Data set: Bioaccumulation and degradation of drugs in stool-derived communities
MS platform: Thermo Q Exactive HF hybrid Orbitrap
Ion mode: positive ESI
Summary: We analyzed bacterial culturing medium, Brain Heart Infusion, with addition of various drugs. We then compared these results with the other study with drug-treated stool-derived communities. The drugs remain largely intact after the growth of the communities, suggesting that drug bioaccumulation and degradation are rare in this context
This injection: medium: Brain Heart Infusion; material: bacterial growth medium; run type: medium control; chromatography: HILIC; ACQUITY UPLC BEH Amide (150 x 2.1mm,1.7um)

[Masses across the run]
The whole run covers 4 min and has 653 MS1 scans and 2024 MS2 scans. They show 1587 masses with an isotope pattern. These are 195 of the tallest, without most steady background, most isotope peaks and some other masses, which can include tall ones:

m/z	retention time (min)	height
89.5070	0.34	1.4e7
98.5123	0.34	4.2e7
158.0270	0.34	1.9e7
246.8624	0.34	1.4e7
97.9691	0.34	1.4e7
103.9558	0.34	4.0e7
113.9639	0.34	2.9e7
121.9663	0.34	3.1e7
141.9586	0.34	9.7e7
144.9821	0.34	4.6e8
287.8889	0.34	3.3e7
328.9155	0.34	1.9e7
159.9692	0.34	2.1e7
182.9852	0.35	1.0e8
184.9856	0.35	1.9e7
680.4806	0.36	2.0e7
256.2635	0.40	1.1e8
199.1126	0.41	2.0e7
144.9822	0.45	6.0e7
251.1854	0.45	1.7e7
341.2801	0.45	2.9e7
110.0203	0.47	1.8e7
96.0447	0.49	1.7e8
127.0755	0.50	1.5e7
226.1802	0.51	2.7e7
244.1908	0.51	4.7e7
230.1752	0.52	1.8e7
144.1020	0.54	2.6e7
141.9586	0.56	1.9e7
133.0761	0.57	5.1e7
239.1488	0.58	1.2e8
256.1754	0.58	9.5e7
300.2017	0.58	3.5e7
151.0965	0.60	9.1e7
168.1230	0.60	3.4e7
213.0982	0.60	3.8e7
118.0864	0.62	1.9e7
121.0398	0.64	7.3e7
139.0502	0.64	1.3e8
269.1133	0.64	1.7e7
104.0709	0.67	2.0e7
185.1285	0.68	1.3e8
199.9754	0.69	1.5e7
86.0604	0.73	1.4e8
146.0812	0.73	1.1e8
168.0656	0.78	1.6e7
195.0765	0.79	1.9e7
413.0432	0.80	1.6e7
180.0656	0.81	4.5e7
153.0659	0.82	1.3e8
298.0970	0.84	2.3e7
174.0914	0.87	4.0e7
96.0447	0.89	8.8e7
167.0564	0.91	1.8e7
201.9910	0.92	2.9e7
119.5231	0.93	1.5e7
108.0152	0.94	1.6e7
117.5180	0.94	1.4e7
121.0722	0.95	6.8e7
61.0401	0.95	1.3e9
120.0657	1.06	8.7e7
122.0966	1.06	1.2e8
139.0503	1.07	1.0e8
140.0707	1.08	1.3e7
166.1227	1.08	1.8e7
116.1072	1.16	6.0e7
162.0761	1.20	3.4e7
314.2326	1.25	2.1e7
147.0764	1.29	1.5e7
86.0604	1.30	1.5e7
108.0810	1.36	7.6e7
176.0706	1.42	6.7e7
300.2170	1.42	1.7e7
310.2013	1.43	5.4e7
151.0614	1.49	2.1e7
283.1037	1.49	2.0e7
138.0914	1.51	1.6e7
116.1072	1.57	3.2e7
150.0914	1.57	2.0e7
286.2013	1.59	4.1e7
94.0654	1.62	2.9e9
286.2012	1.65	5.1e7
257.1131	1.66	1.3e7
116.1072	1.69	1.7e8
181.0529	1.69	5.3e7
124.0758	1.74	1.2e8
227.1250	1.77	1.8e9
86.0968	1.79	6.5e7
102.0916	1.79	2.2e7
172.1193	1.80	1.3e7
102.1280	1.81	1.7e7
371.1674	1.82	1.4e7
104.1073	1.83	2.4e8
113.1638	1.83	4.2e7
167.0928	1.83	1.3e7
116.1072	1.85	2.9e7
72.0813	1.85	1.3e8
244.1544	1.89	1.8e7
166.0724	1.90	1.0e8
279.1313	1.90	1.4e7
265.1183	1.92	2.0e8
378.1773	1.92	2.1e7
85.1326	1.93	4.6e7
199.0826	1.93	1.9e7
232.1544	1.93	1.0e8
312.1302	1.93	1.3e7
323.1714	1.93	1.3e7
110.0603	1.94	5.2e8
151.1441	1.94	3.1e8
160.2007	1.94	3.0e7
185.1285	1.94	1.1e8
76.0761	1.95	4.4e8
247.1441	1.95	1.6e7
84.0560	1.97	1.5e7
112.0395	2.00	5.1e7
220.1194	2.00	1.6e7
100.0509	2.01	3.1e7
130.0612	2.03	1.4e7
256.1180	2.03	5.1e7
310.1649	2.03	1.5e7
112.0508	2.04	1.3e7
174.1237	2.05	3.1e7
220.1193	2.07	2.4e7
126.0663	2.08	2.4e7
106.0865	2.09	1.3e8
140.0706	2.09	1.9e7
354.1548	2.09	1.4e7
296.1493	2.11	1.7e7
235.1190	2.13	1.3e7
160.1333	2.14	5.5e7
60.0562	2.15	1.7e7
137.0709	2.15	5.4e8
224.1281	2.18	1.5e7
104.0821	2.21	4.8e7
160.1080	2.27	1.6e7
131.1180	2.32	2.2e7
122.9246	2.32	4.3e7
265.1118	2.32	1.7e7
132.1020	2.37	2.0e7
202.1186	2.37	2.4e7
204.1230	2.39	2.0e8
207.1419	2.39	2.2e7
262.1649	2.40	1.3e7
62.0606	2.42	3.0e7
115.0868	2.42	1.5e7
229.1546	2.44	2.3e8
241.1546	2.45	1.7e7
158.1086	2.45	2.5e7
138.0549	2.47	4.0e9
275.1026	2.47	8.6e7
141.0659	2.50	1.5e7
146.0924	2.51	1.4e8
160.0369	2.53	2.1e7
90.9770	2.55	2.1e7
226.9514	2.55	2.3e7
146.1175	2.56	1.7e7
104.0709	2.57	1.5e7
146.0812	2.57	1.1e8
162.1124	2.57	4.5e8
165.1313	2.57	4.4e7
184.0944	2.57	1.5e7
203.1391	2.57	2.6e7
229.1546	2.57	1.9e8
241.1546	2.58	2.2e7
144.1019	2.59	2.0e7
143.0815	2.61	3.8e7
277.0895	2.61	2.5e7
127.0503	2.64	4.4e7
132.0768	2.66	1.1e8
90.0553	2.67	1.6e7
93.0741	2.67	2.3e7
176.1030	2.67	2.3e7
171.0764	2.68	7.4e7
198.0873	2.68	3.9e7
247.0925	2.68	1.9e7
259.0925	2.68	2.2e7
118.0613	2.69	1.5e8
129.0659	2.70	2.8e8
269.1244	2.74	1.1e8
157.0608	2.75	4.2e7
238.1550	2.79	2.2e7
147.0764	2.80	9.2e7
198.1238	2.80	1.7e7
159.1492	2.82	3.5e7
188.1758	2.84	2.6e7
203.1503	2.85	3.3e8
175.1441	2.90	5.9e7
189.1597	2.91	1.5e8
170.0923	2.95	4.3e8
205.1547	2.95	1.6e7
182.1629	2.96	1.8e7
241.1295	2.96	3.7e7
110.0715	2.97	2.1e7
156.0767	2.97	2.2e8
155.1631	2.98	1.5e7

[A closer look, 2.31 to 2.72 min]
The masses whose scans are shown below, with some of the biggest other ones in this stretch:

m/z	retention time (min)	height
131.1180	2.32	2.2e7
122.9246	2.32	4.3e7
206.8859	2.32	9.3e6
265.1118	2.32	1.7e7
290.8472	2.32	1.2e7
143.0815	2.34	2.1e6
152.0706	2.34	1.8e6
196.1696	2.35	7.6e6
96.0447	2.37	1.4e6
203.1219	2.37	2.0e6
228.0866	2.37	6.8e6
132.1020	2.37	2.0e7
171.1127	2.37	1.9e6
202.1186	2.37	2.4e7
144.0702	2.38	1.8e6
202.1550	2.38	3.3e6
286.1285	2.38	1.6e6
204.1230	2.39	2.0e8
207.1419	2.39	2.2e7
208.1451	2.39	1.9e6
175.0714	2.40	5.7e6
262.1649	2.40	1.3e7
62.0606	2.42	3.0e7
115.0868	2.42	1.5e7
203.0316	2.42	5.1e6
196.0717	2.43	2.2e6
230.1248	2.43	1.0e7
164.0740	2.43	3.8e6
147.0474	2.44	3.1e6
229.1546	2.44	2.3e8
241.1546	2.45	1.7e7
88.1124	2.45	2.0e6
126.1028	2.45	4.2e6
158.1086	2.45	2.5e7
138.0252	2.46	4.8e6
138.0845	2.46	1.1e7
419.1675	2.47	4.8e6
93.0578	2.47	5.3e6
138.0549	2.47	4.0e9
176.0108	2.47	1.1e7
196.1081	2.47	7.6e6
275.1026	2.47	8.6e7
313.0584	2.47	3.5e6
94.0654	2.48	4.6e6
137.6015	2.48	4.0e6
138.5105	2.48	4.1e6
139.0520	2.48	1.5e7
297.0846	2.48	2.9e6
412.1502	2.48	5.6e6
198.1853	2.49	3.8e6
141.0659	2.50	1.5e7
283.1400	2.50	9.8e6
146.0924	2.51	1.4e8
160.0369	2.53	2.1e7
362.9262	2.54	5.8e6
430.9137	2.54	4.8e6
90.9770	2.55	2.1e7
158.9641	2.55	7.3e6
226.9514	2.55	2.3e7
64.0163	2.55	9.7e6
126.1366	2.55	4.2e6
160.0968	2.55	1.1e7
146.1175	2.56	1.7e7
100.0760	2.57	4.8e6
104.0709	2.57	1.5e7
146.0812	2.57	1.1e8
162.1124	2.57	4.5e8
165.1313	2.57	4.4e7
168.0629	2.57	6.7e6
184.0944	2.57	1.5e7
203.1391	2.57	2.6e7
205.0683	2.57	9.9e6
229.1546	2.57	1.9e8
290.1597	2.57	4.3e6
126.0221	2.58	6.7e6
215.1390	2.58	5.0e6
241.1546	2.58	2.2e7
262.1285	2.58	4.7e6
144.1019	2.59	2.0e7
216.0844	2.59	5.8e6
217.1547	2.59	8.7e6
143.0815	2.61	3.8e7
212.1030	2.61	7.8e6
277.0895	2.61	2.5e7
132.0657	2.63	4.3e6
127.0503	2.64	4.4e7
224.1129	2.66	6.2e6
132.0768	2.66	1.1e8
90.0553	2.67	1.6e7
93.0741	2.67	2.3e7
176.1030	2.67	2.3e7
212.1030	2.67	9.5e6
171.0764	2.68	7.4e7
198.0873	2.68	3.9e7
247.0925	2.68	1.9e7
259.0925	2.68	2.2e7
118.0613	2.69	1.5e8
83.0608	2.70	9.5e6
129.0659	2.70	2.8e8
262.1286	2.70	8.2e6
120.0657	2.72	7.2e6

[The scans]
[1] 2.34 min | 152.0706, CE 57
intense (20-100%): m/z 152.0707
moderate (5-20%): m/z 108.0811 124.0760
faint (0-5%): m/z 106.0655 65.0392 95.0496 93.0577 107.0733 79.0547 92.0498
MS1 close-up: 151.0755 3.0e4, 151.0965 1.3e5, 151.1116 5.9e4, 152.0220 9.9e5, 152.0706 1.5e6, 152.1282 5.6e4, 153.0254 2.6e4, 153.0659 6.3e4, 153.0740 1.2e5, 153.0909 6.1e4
Composition C8H10NO2+; not identified further. Likely class: Pyridines and derivatives.
Peak assignments: m/z 152.0707 precursor; m/z 124.0760 C7H10NO+ loss of CO; m/z 108.0811 C7H10N+ loss of CO2; m/z 107.0733 C7H9N+•; m/z 106.0655 C7H8N+ loss of CH2O2; m/z 95.0496 C6H7O+ loss of C2H3NO; m/z 93.0577 C6H7N+•; m/z 92.0498 C6H6N+ loss of C2H4O2; m/z 79.0547 C6H7+ loss of C2H3NO2; m/z 65.0392 C5H5+ loss of C3H5NO2
Possible structures (probability): 2,6-dimethylpyridine-4-carboxylic acid, Cc1cc(C(=O)O)cc(C)n1 as [M+H]+, p=0.17; 1,5-dimethylpyridin-1-ium-3-carboxylic acid, Cc1cc(C(=O)O)c[n+](C)c1 as [M]+, p=0.05; none of these, p=0.78

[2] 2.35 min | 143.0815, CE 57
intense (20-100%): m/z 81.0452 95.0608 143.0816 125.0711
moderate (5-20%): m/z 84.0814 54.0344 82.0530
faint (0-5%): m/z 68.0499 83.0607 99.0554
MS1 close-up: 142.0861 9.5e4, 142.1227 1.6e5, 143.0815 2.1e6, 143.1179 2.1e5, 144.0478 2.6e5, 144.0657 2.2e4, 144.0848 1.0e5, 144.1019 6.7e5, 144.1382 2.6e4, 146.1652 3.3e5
C6H11N2O2+; most likely C6H10N2O2 as [M+H]+. No structure assigned.
Peak assignments: m/z 143.0816 precursor; m/z 125.0711 C6H9N2O+ loss of H2O; m/z 95.0608 C5H7N2+ loss of CH4O2; m/z 84.0814 C5H10N+ loss of CHNO2; m/z 81.0452 C4H5N2+ loss of C2H6O2; m/z 68.0499 C4H6N+ loss of C2H5NO2; m/z 54.0344 C3H4N+ loss of C3H7NO2

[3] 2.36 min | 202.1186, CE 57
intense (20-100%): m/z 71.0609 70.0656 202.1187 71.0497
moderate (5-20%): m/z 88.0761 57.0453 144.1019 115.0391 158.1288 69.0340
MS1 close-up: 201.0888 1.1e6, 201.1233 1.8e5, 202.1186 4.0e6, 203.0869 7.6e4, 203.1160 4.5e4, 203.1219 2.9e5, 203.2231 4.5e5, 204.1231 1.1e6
Tentative: 2-Oxo-5-(3,3-dimethylguanidine-1-yl)pentanoic acid (C8H15N3O3, [M+H]+), N(C)(C)C(=N)NCCCC(=O)C(=O)O, or a close isomer.
Peak assignments: m/z 202.1187 precursor; m/z 158.1288 C7H16N3O+ loss of CO2; m/z 115.0391 C5H7O3+ loss of C3H9N3; m/z 71.0609 C3H7N2+; m/z 70.0656 C4H8N+; m/z 69.0340 C4H5O+

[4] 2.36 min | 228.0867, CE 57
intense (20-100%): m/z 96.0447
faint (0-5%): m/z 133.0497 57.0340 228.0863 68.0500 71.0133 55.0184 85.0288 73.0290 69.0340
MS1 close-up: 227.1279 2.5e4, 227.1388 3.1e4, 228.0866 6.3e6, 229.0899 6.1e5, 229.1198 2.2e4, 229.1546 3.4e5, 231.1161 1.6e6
Composition C10H14NO5+; not identified further.
Peak assignments: m/z 228.0863 precursor; m/z 96.0447 C5H6NO+

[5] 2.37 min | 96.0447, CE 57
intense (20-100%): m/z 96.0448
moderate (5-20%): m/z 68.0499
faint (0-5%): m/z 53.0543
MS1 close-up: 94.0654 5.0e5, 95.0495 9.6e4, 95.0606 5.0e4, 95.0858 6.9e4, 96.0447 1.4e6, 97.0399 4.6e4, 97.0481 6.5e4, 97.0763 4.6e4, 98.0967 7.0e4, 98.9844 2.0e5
Composition C5H6NO+; not identified further. Possibly formed in the source.
Peak assignments: m/z 96.0448 precursor; m/z 68.0499 C4H6N+ loss of CO

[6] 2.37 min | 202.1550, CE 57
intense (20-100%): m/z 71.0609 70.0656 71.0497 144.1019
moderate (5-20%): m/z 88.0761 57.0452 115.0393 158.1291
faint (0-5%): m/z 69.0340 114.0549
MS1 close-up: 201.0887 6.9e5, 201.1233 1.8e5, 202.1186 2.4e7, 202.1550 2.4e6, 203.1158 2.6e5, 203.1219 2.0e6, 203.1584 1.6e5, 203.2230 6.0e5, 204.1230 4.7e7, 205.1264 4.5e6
C9H20N3O2+; most likely C9H19N3O2 as [M+H]+. No structure assigned. The spectrum may be mixed.
Peak assignments: m/z 158.1291 C7H16N3O+ loss of C2H4O; m/z 144.1019 C7H14NO2+ loss of C2H6N2; m/z 114.0549 C5H8NO2+ loss of C4H12N2; m/z 88.0761 C4H10NO+; m/z 71.0609 C3H7N2+; m/z 71.0497 C4H7O+; m/z 70.0656 C4H8N+; m/z 69.0340 C4H5O+; m/z 57.0452 C2H5N2+

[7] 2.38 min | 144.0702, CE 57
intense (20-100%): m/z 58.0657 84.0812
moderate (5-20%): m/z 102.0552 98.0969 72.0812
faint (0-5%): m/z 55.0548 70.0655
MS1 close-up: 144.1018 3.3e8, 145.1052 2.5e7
Low-mass fragments fit 98.0969 C6H12N+, 84.0812 C5H10N+, 72.0812 C4H10N+. Often a marker: 84.0812 (lysine or pipecolate immonium); isomers are possible. The spectrum may be mixed.

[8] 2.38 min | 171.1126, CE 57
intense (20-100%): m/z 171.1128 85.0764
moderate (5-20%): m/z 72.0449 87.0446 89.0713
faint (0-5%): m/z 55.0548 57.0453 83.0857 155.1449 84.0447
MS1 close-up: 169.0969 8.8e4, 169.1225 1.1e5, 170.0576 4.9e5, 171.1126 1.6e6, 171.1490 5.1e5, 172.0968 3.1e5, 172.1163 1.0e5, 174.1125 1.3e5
C8H15N2O2+; most likely C8H14N2O2 as [M+H]+. No structure assigned.
Peak assignments: m/z 171.1128 precursor; m/z 89.0713 C3H9N2O+ loss of C5H6O; m/z 87.0446 C4H7O2+ loss of C4H8N2; m/z 85.0764 C4H9N2+ loss of C4H6O2; m/z 72.0449 C3H6NO+ loss of C5H9NO; m/z 55.0548 C4H7+

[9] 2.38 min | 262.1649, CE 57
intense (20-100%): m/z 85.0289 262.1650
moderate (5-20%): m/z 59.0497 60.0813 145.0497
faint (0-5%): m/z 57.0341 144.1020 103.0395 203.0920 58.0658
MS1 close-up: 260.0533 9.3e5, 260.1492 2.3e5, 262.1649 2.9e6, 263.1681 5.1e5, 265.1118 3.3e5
Level 3: CAR 5:0;O | C12H23NO5 | [M+H]+.
Peak assignments: m/z 262.1650 precursor; m/z 145.0497 C6H9O4+; m/z 85.0289 C4H5O2+; m/z 60.0813 C3H10N+; m/z 59.0497 C3H7O+

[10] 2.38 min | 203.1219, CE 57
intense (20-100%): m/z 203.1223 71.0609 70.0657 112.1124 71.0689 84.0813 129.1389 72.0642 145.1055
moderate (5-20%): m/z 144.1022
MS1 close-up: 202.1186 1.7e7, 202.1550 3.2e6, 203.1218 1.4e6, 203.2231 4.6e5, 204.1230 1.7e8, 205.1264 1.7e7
Tentatively 2-Oxo-5-(3,3-dimethylguanidine-1-yl)pentanoic acid, CN(C)C(N)=NCCCC(=O)C(=O)O (C8H15N3O3, [M+H]+). Likely class: Carboxylic acids and derivatives. What was isolated is the M+1 isotope of that ion.

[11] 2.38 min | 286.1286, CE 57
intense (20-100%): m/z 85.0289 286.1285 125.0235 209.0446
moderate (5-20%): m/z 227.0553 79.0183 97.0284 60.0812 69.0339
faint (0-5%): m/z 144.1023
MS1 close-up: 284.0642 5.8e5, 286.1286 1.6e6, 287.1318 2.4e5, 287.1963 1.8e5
Composition C13H20NO6+; not identified further.
Peak assignments: m/z 286.1285 precursor; m/z 227.0553 C10H11O6+ loss of C3H9N; m/z 209.0446 C10H9O5+; m/z 125.0235 C6H5O3+; m/z 97.0284 C5H5O2+; m/z 85.0289 C4H5O2+; m/z 79.0183 C5H3O+; m/z 69.0339 C4H5O+; m/z 60.0812 C3H10N+

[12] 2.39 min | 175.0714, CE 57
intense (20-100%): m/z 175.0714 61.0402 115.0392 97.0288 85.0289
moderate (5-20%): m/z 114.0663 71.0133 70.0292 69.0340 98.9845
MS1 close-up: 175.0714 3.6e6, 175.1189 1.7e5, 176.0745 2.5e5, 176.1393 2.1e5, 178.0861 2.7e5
Composition C6H11N2O4+; not identified further.
Peak assignments: m/z 175.0714 precursor; m/z 115.0392 C5H7O3+ loss of CH4N2O; m/z 97.0288 C5H5O2+ loss of CH6N2O2; m/z 85.0289 C4H5O2+ loss of C2H6N2O2; m/z 71.0133 C3H3O2+; m/z 70.0292 C3H4NO+; m/z 69.0340 C4H5O+

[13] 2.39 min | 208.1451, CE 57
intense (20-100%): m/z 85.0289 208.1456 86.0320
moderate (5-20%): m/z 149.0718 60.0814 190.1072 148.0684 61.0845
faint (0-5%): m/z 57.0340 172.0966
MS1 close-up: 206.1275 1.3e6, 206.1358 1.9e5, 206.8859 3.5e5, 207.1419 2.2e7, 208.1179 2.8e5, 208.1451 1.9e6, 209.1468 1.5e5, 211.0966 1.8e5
Neutral losses: C3H9N to 149.0718. Low-mass fragments fit 60.0814 C3H10N+.

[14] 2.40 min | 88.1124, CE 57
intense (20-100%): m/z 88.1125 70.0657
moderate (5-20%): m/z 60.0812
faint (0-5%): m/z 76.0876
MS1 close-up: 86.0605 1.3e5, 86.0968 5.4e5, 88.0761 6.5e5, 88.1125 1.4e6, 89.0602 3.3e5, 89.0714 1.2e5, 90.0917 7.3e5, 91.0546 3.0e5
Tentative composition C5H14N+.

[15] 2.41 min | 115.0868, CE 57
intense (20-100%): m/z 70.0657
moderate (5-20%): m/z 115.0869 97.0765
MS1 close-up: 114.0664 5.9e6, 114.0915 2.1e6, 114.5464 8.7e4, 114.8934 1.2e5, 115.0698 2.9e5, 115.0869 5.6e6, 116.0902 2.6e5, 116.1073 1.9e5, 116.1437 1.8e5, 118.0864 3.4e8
Composition C5H11N2O+; not identified further. Likely class: Carboxylic acids and derivatives.
Peak assignments: m/z 115.0869 precursor; m/z 97.0765 C5H9N2+ loss of H2O; m/z 70.0657 C4H8N+ loss of CH3NO
Possible structures (probability): 3-aminopiperidin-2-one, NC1CCCNC1=O as [M+H]+, p=0.34; Ornithine, NCCCC(N)C(=O)O as [M+H-H2O]+, p=0.28; prolinamide, NC(=O)C1CCCN1 as [M+H]+, p=0.07; none of these, p=0.31

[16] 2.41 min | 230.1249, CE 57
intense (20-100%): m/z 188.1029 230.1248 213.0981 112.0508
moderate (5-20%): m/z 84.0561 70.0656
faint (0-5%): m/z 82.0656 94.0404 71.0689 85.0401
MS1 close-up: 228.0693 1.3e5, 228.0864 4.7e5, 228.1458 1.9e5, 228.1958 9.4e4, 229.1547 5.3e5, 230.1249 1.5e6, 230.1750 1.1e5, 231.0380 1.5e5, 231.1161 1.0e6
Composition C8H16N5O3+; not identified further.
Peak assignments: m/z 230.1248 precursor; m/z 213.0981 C8H13N4O3+ loss of NH3; m/z 188.1029 C7H14N3O3+ loss of CH2N2; m/z 112.0508 C4H6N3O+; m/z 84.0561 C3H6N3+; m/z 70.0656 C4H8N+

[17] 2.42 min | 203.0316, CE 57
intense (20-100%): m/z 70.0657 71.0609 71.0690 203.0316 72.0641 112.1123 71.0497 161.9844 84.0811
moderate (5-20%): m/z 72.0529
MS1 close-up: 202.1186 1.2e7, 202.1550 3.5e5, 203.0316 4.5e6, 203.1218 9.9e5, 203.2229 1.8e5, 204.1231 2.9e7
Low-mass fragments fit 71.0609 C3H7N2+, 70.0657 C4H8N+. Often a marker: 70.0657 (proline immonium); isomers are possible.

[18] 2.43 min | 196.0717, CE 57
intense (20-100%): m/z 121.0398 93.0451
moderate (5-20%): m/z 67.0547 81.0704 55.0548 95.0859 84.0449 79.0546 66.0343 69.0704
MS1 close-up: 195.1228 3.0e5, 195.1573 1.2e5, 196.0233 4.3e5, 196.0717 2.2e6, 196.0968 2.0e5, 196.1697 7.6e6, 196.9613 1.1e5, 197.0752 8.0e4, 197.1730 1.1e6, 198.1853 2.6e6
Tentative composition C8H10N3O3+. The spectrum may be mixed.
Peak assignments: m/z 121.0398 C6H5N2O+ loss of C2H5NO2; m/z 93.0451 C5H5N2+; m/z 84.0449 C4H6NO+; m/z 81.0704 C6H9+; m/z 79.0546 C6H7+; m/z 69.0704 C5H9+; m/z 67.0547 C5H7+; m/z 66.0343 C4H4N+; m/z 55.0548 C4H7+

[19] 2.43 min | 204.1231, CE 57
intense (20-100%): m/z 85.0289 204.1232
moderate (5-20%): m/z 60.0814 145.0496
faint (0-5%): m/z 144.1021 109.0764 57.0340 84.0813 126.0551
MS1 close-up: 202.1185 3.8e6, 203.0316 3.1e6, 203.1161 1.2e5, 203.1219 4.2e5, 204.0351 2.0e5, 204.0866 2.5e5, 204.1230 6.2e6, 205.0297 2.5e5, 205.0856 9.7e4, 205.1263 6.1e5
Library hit: Acetylcarnitine; C9H17NO4; [M+H]+; CC(=O)OC(CC(=O)[O-])C[N+](C)(C)C. Isomers are not excluded. (Lipids and lipid-like molecules / Fatty Acyls).
Peak assignments: m/z 204.1232 precursor; m/z 145.0496 C6H9O4+ loss of C3H9N; m/z 144.1021 C7H14NO2+ loss of C2H4O2; m/z 85.0289 C4H5O2+ acylcarnitine marker; m/z 84.0813 C5H10N+; m/z 60.0814 C3H10N+ protonated trimethylamine; m/z 57.0340 C3H5O+

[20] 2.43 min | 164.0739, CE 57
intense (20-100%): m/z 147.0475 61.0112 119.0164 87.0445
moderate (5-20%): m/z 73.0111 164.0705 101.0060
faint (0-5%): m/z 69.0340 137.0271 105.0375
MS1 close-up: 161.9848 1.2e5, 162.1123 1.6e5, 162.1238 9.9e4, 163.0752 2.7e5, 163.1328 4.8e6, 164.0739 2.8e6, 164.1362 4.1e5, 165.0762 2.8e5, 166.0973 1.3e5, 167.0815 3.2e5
Composition C6H14NO2S+; not identified further. Likely class: Carboxylic acids and derivatives.
Peak assignments: m/z 147.0475 C6H11O2S+ loss of NH3; m/z 119.0164 C4H7O2S+ loss of C2H7N; m/z 101.0060 C4H5OS+; m/z 87.0445 C4H7O2+ loss of C2H7NS; m/z 73.0111 C3H5S+ loss of C3H9NO2; m/z 61.0112 C2H5S+

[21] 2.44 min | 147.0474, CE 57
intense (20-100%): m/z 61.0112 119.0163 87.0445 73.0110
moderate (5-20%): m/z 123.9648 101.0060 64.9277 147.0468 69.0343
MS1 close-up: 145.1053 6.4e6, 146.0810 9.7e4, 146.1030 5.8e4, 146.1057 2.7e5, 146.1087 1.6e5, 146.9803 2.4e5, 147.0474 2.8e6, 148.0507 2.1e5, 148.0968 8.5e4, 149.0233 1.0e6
Elutes with scan 20, which has this ion among its fragments, so it may be a piece formed before the scan. Going by this scan only: Tentative composition C6H11O2S+.
Peak assignments: m/z 147.0468 precursor; m/z 119.0163 C4H7O2S+ loss of C2H4; m/z 101.0060 C4H5OS+ loss of C2H6O; m/z 87.0445 C4H7O2+ loss of C2H4S; m/z 73.0110 C3H5S+ loss of C3H6O2; m/z 69.0343 C4H5O+ loss of C2H6OS; m/z 61.0112 C2H5S+ loss of C4H6O2

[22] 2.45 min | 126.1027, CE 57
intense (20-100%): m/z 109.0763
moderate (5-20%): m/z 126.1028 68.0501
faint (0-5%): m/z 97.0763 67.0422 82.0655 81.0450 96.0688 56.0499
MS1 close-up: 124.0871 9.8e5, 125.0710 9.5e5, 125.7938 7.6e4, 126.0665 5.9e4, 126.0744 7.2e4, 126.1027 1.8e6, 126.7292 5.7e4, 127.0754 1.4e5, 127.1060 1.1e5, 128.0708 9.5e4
C6H12N3+; most likely C6H11N3 as [M+H]+. No structure assigned. Likely class: Organonitrogen compounds.
Peak assignments: m/z 126.1028 precursor; m/z 109.0763 C6H9N2+ loss of NH3; m/z 97.0763 C5H9N2+ loss of CH3N; m/z 68.0501 C4H6N+ loss of C2H6N2

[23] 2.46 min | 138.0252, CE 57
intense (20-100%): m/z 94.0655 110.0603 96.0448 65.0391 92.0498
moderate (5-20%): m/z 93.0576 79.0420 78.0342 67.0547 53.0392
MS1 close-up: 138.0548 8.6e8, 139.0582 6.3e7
Low-mass fragments fit 92.0498 C6H6N+, 78.0342 C5H4N+, 65.0391 C5H5+. The spectrum may be mixed.

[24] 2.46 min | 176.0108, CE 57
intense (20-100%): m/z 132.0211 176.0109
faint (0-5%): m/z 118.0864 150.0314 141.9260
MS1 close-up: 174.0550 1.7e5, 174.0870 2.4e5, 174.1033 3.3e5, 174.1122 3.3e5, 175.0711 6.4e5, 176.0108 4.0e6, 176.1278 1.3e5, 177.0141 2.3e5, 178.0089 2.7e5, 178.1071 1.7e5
C7H7KNO2+; most likely C7H7NO2 as [M+K]+. No structure assigned. Likely class: Pyridines and derivatives. Another ion of the same compound would help confirm this.
Peak assignments: m/z 176.0109 precursor; m/z 132.0211 C6H7KN+ loss of CO2

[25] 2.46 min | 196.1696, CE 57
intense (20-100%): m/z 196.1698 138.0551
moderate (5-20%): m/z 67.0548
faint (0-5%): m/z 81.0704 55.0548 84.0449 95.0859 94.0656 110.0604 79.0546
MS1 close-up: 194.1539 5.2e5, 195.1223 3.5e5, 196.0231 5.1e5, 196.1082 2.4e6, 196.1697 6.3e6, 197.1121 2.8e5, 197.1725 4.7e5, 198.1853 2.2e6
Tentative composition C12H22NO+.

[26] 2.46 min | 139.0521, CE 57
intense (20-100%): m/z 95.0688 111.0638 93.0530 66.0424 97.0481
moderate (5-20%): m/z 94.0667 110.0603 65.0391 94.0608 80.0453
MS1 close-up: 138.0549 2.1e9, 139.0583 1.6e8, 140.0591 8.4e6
Low-mass fragments fit 65.0391 C5H5+. The spectrum may be mixed.

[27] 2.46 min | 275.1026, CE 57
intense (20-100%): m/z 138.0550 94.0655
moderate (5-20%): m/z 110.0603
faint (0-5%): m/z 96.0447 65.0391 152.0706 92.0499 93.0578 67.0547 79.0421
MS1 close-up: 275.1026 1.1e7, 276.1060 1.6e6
Comes out with scan 24, and together they fit one molecule, C7H7NO2, as [M+K]+ there and [2M+H]+ here. So this ion is probably C14H15N2O4+.
Peak assignments: m/z 138.0550 C7H8NO2+; m/z 110.0603 C6H8NO+; m/z 94.0655 C6H8N+

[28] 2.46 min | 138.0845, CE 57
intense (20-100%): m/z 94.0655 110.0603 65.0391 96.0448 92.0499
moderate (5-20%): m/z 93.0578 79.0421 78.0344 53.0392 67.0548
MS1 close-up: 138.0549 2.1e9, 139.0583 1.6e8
Not annotated. The spectrum may be mixed.

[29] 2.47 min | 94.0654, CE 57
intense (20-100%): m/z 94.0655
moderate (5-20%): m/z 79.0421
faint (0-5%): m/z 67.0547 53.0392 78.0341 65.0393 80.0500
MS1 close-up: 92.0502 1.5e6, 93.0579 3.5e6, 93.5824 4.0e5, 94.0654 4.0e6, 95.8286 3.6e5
Composition C6H8N+; not identified further. Likely class: Pyridines and derivatives.
Peak assignments: m/z 94.0655 precursor; m/z 80.0500 C5H6N+ loss of CH2; m/z 79.0421 C5H5N+•; m/z 78.0341 C5H4N+ loss of CH4; m/z 67.0547 C5H7+ loss of HCN; m/z 65.0393 C5H5+ loss of CH3N; m/z 53.0392 C4H5+ loss of C2H3N

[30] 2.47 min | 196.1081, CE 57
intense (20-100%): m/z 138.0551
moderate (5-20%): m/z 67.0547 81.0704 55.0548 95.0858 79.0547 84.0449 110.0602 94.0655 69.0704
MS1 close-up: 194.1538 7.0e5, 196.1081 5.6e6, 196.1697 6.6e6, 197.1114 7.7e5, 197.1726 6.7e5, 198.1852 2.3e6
Tentative composition C9H14N3O2+. The spectrum may be mixed.
Peak assignments: m/z 138.0551 C7H8NO2+ loss of C2H6N2; m/z 110.0602 C6H8NO+ loss of C3H6N2O; m/z 95.0858 C7H11+; m/z 94.0655 C6H8N+; m/z 84.0449 C4H6NO+; m/z 81.0704 C6H9+; m/z 79.0547 C6H7+; m/z 69.0704 C5H9+; m/z 67.0547 C5H7+; m/z 55.0548 C4H7+

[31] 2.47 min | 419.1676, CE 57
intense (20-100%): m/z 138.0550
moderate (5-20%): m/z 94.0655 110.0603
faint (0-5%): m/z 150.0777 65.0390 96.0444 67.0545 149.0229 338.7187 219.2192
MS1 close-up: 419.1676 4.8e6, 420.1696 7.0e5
Low-mass fragments fit 138.0550 C7H8NO2+, 110.0603 C6H8NO+, 94.0655 C6H8N+.

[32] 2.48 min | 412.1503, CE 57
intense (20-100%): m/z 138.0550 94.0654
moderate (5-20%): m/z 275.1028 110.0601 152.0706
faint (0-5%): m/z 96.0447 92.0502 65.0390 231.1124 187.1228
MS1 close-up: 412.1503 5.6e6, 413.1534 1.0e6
Formula only (level 4): C21H21N3O6, [M+H]+.
Peak assignments: m/z 275.1028 C14H15N2O4+; m/z 152.0706 C8H10NO2+; m/z 138.0550 C7H8NO2+; m/z 110.0601 C6H8NO+; m/z 94.0654 C6H8N+

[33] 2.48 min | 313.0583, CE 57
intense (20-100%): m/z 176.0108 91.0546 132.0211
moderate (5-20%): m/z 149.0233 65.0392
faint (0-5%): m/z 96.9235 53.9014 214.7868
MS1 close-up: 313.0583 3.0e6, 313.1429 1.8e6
Comes out with scan 24, and the two masses fit one molecule, C7H7NO2, as [M+K]+ there and [2M+K]+ here. The ion is then C14H14KN2O4+.
Peak assignments: m/z 176.0108 C7H7KNO2+; m/z 149.0233 C8H5O3+; m/z 132.0211 C6H7KN+; m/z 91.0546 C7H7+; m/z 65.0392 C5H5+

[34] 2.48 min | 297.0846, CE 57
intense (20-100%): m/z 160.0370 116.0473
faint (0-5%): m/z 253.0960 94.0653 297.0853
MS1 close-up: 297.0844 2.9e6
Elutes with scan 24, and together they fit one molecule, C7H7NO2, as [M+K]+ there and [2M+Na]+ here. The ion is then C14H14N2NaO4+.
Peak assignments: m/z 297.0853 precursor; m/z 253.0960 C13H14N2NaO2+ loss of CO2; m/z 160.0370 C7H7NNaO2+; m/z 116.0473 C6H7NNa+

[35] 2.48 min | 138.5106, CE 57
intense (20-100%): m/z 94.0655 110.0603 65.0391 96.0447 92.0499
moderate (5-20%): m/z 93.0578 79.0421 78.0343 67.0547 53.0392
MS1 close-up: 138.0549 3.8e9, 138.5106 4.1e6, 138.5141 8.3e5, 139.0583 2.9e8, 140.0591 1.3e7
Not annotated. The spectrum may be mixed.

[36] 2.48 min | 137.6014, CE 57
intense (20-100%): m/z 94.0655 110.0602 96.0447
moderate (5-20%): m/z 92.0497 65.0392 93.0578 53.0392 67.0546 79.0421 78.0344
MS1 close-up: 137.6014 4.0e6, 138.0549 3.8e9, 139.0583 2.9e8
Not annotated. The spectrum may be mixed.

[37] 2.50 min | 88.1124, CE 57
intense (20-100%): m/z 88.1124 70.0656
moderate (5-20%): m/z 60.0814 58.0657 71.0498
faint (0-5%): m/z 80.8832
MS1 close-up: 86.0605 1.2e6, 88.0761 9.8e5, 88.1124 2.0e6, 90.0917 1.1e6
Composition C5H14N+; not identified further. A better scan would help confirm this.

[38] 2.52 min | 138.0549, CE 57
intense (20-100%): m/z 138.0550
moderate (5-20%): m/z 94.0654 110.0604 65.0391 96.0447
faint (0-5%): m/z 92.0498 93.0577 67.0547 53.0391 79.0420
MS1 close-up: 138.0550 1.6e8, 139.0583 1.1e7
Comes out with scan 24, and together they fit one molecule, C7H7NO2, as [M+K]+ there and [M+H]+ here. That would make the ion C7H8NO2+.
Peak assignments: m/z 138.0550 precursor; m/z 110.0604 C6H8NO+ loss of CO; m/z 96.0447 C5H6NO+ loss of C2H2O; m/z 94.0654 C6H8N+ loss of CO2; m/z 93.0577 C6H7N+•; m/z 92.0498 C6H6N+ loss of CH2O2; m/z 67.0547 C5H7+ loss of C2HNO2; m/z 65.0391 C5H5+ loss of C2H3NO2; m/z 53.0391 C4H5+ loss of C3H3NO2

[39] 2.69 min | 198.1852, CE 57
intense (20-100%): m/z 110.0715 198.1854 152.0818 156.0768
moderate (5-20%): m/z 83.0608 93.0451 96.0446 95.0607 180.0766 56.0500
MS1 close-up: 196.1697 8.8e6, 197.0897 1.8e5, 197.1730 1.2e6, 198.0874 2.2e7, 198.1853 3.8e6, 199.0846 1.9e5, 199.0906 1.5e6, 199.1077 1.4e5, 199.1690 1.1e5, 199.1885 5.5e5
Composition C12H24NO+; not identified further. A better scan would help confirm this. The spectrum may be mixed.

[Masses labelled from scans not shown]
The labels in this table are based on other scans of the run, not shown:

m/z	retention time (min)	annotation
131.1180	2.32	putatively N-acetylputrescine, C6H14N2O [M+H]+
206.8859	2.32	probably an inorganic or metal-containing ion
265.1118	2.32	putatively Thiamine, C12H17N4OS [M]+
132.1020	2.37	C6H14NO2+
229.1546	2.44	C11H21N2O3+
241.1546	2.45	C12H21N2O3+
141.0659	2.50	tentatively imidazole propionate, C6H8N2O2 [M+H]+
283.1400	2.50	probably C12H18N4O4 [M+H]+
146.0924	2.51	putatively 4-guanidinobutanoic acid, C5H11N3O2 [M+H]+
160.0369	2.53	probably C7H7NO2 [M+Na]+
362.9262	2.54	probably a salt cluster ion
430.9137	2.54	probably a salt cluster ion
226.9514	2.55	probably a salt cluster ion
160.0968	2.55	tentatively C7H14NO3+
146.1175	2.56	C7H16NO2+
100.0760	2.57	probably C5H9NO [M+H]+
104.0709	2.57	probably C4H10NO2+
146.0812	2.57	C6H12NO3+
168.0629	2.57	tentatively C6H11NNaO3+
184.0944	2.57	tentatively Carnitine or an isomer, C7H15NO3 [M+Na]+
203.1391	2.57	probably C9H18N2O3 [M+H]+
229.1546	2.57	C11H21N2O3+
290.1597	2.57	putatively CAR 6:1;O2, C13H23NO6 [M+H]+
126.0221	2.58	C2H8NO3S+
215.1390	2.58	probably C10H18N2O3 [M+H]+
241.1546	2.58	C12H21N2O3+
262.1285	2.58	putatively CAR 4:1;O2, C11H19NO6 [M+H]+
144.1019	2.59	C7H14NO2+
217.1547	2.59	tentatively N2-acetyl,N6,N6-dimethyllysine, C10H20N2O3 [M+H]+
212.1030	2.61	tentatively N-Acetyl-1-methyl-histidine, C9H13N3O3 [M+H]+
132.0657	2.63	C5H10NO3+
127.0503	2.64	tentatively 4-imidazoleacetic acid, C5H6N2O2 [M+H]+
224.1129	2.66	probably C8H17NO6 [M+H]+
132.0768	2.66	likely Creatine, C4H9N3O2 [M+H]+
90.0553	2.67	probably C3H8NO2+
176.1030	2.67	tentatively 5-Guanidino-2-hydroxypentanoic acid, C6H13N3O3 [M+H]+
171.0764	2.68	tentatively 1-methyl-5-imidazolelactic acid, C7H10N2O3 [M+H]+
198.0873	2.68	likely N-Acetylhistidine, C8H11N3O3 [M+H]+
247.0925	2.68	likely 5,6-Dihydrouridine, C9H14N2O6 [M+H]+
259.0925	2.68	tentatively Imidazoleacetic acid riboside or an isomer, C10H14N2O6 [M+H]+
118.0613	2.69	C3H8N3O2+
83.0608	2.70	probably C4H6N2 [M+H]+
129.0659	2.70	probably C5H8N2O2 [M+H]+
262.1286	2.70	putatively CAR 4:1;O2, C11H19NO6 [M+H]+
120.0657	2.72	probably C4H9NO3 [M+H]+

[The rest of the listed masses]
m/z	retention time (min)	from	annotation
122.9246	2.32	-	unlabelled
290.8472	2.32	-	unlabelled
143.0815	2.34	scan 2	probably C6H10N2O2 [M+H]+
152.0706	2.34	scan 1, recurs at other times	C8H10NO2+ (perhaps background, or a peak's tail)
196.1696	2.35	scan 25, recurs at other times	tentatively C12H22NO+ (perhaps background, or a peak's tail)
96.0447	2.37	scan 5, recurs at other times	probably C5H6NO+ (perhaps background, or a peak's tail)
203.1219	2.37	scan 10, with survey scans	probably an isotope peak of 202.1186
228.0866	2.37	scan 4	C10H14NO5+
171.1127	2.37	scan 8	probably C8H14N2O2 [M+H]+
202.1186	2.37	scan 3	tentatively 2-Oxo-5-(3,3-dimethylguanidine-1-yl)pentanoic acid or an isomer, C8H15N3O3 [M+H]+
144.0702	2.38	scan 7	unlabelled
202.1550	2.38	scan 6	probably C9H19N3O2 [M+H]+ (the spectrum may be mixed)
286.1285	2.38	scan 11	C13H20NO6+
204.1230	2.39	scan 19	putatively Acetylcarnitine, C9H17NO4 [M+H]+
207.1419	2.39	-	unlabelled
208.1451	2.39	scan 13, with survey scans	probably an isotope peak of 207.1419
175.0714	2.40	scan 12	C6H11N2O4+
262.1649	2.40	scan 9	CAR 5:0;O, C12H23NO5 [M+H]+
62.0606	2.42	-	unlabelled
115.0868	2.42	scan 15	C5H11N2O+
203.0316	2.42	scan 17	unlabelled
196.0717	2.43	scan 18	tentatively C8H10N3O3+ (the spectrum may be mixed)
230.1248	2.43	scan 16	C8H16N5O3+
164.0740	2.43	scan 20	C6H14NO2S+
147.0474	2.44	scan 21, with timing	C6H11O2S+, probably an in-source fragment of the molecule that gives 164.0740 (C6H14NO2S+)
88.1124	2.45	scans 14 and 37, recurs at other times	tentatively C5H14N+ (perhaps background, or a peak's tail)
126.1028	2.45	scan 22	probably C6H11N3 [M+H]+
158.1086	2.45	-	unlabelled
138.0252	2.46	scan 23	unlabelled
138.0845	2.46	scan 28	unlabelled
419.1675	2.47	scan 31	unlabelled
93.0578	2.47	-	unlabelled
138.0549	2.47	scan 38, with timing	probably [M+H]+ of the molecule that gives 176.0108 (C7H7NO2)
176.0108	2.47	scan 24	probably C7H7NO2 [M+K]+
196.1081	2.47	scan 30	tentatively C9H14N3O2+ (the spectrum may be mixed)
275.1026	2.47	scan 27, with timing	probably [2M+H]+ of the molecule that gives 176.0108 (C7H7NO2)
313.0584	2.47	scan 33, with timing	probably [2M+K]+ of the molecule that gives 176.0108 (C7H7NO2)
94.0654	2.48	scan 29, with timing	C6H8N+, probably an in-source fragment of the molecule that gives 412.1502 (C21H21N3O6)
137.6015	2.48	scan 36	unlabelled
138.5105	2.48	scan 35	unlabelled
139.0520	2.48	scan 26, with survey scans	probably an isotope peak of 138.0549
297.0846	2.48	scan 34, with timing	probably [2M+Na]+ of the molecule that gives 176.0108 (C7H7NO2)
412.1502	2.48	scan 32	probably C21H21N3O6 [M+H]+
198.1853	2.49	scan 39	probably C12H24NO+ (the spectrum may be mixed)
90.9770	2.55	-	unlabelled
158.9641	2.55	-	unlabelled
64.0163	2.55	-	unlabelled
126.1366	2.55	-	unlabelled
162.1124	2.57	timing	probably [M+H]+ of the molecule that gives 184.0944 (tentatively Carnitine or an isomer)
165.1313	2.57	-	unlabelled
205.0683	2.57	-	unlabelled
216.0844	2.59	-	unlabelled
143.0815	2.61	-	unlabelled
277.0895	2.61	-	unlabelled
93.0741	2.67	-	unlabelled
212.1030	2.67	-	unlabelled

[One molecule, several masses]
- At 2.47 min, 5 masses probably come from one molecule, C7H7NO2: 176.0108 [M+K]+, 138.0549 [M+H]+, 275.1026 [2M+H]+, 297.0846 [2M+Na]+ and 313.0584 [2M+K]+.
- At 2.48 min, 2 masses probably come from one molecule, C21H21N3O6: 412.1502 [M+H]+ and 94.0654 fragment.
- At 2.57 min, 2 masses probably come from one molecule, tentatively Carnitine or an isomer (C7H15NO3): 184.0944 [M+Na]+ and 162.1124 [M+H]+.